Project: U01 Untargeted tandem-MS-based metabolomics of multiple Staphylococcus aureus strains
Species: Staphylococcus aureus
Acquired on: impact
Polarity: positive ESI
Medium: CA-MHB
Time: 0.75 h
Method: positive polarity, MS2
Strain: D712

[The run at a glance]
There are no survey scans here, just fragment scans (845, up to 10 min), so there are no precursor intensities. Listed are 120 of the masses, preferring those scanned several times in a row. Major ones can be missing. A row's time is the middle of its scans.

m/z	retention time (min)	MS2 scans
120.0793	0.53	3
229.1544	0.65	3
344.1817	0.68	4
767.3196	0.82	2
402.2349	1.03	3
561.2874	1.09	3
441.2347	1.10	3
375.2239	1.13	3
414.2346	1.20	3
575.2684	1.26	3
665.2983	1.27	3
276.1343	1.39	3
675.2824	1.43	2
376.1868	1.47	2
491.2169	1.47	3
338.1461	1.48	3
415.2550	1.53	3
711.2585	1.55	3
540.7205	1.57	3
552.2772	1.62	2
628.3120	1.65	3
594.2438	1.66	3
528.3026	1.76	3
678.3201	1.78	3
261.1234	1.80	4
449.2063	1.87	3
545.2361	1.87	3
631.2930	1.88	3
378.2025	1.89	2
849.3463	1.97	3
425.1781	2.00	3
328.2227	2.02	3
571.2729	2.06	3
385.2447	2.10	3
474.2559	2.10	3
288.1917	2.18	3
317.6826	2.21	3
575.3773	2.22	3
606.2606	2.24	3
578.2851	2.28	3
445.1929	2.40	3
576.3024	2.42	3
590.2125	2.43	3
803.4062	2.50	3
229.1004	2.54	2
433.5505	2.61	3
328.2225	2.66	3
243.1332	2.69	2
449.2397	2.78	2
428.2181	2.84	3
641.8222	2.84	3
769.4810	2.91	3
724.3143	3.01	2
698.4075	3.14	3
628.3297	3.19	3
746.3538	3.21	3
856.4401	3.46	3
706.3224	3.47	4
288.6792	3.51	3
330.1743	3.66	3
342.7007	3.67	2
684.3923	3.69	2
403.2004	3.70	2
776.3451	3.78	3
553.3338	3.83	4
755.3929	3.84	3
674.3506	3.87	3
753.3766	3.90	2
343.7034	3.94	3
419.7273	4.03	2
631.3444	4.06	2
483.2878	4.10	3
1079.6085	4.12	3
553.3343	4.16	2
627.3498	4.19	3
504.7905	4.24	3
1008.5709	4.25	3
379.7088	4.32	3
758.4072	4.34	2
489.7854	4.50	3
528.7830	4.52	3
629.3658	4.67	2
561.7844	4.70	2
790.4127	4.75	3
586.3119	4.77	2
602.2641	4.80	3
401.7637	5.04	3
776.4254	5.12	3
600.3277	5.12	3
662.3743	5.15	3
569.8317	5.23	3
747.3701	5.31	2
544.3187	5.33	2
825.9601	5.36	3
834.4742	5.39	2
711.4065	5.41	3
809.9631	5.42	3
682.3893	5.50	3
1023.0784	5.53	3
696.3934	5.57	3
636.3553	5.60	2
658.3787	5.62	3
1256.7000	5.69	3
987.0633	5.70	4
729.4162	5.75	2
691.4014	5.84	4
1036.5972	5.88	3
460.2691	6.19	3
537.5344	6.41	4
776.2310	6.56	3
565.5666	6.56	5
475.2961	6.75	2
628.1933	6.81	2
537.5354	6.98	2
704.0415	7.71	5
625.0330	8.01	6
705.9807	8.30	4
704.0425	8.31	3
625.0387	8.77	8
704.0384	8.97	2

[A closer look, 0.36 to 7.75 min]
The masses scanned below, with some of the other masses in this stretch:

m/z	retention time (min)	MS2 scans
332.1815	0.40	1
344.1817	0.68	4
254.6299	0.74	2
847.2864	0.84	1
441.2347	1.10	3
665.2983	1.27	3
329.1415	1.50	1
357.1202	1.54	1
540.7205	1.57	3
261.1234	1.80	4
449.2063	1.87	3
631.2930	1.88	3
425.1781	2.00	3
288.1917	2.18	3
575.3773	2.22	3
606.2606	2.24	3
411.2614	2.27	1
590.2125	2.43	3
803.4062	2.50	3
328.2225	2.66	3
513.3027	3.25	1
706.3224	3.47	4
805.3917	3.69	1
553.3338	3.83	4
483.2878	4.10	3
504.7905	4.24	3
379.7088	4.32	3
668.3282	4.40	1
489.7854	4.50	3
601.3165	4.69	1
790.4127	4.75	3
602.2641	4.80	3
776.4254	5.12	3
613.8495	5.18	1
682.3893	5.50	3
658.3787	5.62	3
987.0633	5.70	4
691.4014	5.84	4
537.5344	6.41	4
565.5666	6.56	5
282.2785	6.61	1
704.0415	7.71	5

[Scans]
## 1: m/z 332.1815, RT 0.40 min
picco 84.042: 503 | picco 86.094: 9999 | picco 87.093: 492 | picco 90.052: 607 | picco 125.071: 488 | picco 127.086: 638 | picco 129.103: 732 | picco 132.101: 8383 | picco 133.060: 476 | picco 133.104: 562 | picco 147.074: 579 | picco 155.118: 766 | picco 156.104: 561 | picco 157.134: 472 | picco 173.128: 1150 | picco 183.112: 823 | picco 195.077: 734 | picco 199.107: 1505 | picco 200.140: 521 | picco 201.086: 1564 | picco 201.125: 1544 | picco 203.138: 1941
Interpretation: C14H26N3O6+; most likely C14H25N3O6 as [M+H]+. No structure assigned. Confidence 0.84.
Fragment ions: m/z 125.071 C6H9N2O+; m/z 127.086 C6H11N2O+; m/z 132.101 C6H14NO2+; m/z 133.060 C4H9N2O3+; m/z 155.118 C8H15N2O+; m/z 157.134 C8H17N2O+; m/z 173.128 C8H17N2O2+; m/z 183.112 C9H15N2O2+; m/z 199.107 C9H15N2O3+; m/z 201.086 C8H13N2O4+; m/z 203.138 C9H19N2O3+

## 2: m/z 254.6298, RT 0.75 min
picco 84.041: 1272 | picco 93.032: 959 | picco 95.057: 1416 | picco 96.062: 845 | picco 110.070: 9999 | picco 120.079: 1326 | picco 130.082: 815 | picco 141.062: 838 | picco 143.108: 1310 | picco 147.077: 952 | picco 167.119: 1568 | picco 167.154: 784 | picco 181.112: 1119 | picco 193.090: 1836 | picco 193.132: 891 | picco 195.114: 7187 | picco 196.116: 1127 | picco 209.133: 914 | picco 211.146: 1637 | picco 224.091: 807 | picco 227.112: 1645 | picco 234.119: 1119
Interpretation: No confident formula. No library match.

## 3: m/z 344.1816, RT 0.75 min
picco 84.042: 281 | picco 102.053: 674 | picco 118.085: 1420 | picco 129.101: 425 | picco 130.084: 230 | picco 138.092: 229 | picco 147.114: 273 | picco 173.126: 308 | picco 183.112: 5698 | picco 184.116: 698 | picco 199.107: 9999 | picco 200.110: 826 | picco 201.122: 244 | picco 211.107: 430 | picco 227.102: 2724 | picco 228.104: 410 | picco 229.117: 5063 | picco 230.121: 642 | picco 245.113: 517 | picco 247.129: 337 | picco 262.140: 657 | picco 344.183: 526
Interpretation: Tentatively Pro-Glu-Val, CC(C)C(NC(=O)C(CCC(=O)O)NC(=O)C1CCCN1)C(=O)O or a related isomer (C15H25N3O6, [M+H]+). Confidence 0.61. Likely class: Carboxylic acids and derivatives.
Fragment ions: m/z 118.085 C5H12NO2+; m/z 129.101 C6H13N2O+; m/z 183.112 C9H15N2O2+; m/z 199.107 C9H15N2O3+; m/z 211.107 C10H15N2O3+; m/z 227.102 C10H15N2O4+; m/z 229.117 C10H17N2O4+; m/z 245.113 C10H17N2O5+ (loss of C5H9NO); m/z 344.183 precursor

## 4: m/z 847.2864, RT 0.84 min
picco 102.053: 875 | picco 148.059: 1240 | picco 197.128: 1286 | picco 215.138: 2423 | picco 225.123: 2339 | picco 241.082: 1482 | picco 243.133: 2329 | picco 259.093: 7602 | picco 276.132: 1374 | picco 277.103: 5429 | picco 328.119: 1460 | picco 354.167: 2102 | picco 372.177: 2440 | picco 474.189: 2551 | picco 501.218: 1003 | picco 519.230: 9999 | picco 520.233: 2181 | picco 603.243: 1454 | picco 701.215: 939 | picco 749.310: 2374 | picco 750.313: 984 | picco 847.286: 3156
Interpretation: C32H48N8O17P+; most likely C32H47N8O17P as [M+H]+. No structure assigned. This scan alone may not settle the call. Confidence 0.73.
Fragment ions: m/z 148.059 C5H10NO4+; m/z 749.310 C32H45N8O13+ (loss of H3PO4); m/z 847.286 precursor

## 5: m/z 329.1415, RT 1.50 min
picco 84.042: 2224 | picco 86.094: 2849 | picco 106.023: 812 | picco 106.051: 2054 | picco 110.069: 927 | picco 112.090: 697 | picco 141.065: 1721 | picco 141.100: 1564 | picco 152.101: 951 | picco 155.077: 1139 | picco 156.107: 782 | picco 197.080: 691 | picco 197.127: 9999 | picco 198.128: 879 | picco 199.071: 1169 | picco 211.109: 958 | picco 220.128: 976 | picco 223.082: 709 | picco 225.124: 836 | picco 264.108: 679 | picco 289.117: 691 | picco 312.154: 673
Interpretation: No confident formula. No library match.

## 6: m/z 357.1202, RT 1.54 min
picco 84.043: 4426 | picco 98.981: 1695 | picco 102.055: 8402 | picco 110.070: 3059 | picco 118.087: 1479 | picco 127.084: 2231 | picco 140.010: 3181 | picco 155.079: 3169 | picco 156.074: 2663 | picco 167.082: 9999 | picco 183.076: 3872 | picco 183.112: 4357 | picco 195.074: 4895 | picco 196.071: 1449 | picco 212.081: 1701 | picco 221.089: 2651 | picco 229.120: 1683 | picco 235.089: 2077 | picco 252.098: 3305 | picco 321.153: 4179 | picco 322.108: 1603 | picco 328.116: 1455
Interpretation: Small ions: 102.055 C4H8NO2+. No confident formula. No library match.

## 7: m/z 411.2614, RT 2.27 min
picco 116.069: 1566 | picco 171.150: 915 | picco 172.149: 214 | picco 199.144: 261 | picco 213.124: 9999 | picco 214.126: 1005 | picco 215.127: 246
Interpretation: Likely CC(C)C(N)C(=O)NC(C(=O)N1CCCC1C(=O)N1CCCC1C(=O)O)C(C)C or a close isomer (C20H34N4O5, [M+H]+). Confidence 0.78.
Fragment ions: m/z 116.069 C5H10NO2+; m/z 213.124 C10H17N2O3+

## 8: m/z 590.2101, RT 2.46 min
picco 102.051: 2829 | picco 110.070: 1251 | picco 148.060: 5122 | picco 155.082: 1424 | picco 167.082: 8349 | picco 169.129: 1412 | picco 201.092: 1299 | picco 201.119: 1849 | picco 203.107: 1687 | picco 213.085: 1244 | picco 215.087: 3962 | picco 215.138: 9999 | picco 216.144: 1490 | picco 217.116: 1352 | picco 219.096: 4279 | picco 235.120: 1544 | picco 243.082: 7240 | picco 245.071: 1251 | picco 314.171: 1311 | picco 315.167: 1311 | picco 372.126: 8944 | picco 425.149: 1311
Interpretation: C23H36N5O11S+; most likely C23H35N5O11S as [M+H]+. No structure assigned. Confidence 0.93. Likely class: Polypeptides. This scan alone may not settle the call.
Fragment ions: m/z 110.070 C5H8N3+; m/z 167.082 C8H11N2O2+; m/z 215.138 C10H19N2O3+; m/z 217.116 C9H17N2O4+; m/z 219.096 C8H15N2O5+
Ranked candidates for C23H35N5O11S [M+H]+: CSCCC(NC(=O)C1CCC(=O)N1)C(=O)NC(CCC(=O)O)C(=O)NC(C)C(=O)NC(CCC(=O)O)C(=O)O (in silico): 21%; something else: 79%

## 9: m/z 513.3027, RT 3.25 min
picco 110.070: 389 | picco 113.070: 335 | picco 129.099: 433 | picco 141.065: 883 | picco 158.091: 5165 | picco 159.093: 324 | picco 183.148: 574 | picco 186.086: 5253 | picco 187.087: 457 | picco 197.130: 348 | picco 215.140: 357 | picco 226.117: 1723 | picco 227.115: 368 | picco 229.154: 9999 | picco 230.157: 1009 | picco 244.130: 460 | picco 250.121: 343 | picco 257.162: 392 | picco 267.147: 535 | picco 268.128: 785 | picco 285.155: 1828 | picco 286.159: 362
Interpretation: C23H41N6O7+; most likely C23H40N6O7 as [M+H]+. No structure assigned. Confidence 0.71.
Fragment ions: m/z 141.065 C6H9N2O2+; m/z 158.091 C6H12N3O2+; m/z 183.148 C10H19N2O+; m/z 186.086 C7H12N3O3+; m/z 226.117 C10H16N3O3+; m/z 229.154 C11H21N2O3+; m/z 267.147 C17H19N2O+; m/z 268.128 C12H18N3O4+; m/z 285.155 C12H21N4O4+

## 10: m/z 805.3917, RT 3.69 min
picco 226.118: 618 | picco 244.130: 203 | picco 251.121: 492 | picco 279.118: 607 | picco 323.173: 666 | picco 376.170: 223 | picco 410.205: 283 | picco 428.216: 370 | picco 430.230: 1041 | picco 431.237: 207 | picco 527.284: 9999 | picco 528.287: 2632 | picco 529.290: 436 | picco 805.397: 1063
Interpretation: C37H57N8O10S+; most likely C37H56N8O10S as [M+H]+. No structure assigned. This scan alone may not settle the call. Confidence 0.79.
Fragment ions: m/z 226.118 C10H16N3O3+; m/z 805.397 precursor
Ranked candidates for C37H56N8O10S [M+H]+: CSCCC(N)C(=O)NC(Cc1ccccc1)C(=O)N1CCCC1C(=O)N1CCCC1C(=O)NC(CCC(N)=O)C(=O)NC(CO)C(=O)NC(C(=O)O)C(C)C (in silico): 15%; something else: 85%

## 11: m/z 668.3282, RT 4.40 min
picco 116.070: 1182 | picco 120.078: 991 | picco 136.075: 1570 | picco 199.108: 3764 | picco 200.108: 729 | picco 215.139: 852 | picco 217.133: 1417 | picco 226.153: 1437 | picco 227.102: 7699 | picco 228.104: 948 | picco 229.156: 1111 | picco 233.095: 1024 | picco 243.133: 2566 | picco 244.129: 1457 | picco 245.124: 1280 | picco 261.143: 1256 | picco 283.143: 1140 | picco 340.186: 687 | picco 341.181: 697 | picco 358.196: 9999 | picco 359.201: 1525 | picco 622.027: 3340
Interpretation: C34H46N5O9+; most likely C34H45N5O9 as [M+H]+. No structure assigned. Confidence 0.79.
Fragment ions: m/z 116.070 C5H10NO2+; m/z 136.075 C8H10NO+; m/z 199.108 C9H15N2O3+; m/z 215.139 C10H19N2O3+; m/z 217.133 C13H17N2O+; m/z 226.153 C11H20N3O2+; m/z 227.102 C10H15N2O4+; m/z 233.095 C17H13O+; m/z 243.133 C11H19N2O4+; m/z 244.129 C10H18N3O4+; m/z 245.124 C9H17N4O4+; m/z 261.143 C11H21N2O5+; m/z 283.143 C17H19N2O2+; m/z 340.186 C16H26N3O5+; m/z 358.196 C16H28N3O6+

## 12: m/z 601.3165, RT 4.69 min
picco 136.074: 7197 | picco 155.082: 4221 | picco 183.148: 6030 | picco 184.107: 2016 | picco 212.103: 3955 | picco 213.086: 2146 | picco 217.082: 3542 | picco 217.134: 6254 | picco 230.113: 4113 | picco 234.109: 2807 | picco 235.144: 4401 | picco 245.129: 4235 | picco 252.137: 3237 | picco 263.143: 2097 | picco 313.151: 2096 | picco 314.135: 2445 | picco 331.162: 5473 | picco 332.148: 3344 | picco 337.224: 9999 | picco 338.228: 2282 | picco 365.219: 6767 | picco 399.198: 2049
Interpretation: No confident formula. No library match.

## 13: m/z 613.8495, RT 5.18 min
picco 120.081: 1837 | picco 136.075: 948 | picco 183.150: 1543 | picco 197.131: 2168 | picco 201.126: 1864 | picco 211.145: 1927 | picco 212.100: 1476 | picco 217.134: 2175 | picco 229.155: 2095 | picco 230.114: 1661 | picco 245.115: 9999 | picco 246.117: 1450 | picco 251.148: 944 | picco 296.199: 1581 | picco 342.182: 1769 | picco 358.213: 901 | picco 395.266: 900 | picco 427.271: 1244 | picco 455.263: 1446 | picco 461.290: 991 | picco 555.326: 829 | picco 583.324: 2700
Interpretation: Small ions: 120.081 C8H10N+. No confident formula. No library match.

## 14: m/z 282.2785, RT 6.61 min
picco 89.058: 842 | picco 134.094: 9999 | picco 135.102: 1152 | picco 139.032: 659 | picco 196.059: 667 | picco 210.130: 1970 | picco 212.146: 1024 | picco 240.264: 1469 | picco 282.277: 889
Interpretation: Composition C18H36NO+; not identified further. Possibly formed in the source. Much of the strong signal is not assigned to this ion.

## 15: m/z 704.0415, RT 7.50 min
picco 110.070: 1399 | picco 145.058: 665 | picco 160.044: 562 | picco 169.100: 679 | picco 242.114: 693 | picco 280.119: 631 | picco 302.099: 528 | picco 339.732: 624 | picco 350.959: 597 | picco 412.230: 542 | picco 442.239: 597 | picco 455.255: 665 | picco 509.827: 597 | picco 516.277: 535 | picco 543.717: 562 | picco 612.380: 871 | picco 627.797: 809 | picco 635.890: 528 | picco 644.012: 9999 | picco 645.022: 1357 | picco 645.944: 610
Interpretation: Candidate ion formulas, none certain: C19H22ClF3N3O20+ 0.99. The first would be C19H21ClF3N3O20 as [M+H]+. Under C19H22ClF3N3O20+: fragment formulas: 644.012 C18H18ClF3NO19+, 169.100 C13H13+, 160.044 C3H9ClF2N3+, 145.058 C3H8F3N2O+, 110.070 C5H8N3+. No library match.

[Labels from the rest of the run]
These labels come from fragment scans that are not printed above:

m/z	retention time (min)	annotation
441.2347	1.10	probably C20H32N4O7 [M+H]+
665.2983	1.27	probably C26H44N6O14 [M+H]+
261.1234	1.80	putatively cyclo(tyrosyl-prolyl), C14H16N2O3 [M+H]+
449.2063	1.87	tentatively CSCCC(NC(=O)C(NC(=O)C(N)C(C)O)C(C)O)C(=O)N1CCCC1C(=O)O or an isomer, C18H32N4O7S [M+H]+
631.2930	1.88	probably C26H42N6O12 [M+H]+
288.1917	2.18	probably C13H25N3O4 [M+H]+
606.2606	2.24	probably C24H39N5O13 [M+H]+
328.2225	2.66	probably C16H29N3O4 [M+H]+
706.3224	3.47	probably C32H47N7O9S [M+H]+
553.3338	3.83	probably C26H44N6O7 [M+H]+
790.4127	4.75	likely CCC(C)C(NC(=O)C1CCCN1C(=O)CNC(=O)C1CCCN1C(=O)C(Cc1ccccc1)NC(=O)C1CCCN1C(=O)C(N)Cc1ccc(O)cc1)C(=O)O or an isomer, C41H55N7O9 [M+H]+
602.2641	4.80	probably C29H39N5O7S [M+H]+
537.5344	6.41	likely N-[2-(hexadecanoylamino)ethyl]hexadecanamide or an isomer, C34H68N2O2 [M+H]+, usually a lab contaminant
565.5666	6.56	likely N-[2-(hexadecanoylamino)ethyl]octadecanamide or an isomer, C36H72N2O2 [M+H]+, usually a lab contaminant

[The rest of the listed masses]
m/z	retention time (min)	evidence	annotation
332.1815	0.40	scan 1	probably C14H25N3O6 [M+H]+
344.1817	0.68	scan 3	tentatively Pro-Glu-Val or an isomer, C15H25N3O6 [M+H]+
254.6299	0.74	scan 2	unknown
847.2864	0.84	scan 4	probably C32H47N8O17P [M+H]+
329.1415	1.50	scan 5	unknown
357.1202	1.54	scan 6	unknown
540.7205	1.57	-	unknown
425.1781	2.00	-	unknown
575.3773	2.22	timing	probably [2M+H]+ of the molecule that gives 288.1917 (C13H25N3O4)
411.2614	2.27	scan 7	likely CC(C)C(N)C(=O)NC(C(=O)N1CCCC1C(=O)N1CCCC1C(=O)O)C(C)C or an isomer, C20H34N4O5 [M+H]+
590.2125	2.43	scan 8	probably C23H35N5O11S [M+H]+
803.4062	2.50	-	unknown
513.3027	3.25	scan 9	probably C23H40N6O7 [M+H]+
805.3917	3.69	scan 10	probably C37H56N8O10S [M+H]+
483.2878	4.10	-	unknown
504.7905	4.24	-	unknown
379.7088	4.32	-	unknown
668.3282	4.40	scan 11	probably C34H45N5O9 [M+H]+
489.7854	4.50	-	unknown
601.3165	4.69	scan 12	unknown
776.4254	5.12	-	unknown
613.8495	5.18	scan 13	unknown
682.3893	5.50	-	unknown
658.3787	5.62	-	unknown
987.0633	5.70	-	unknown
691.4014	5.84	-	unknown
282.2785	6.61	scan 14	probably C18H36NO+ (the spectrum may be mixed)
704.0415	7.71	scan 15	unknown

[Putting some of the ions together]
- At 2.18 min, 2 masses probably come from one molecule, C13H25N3O4: 288.1917 [M+H]+ and 575.3773 [2M+H]+.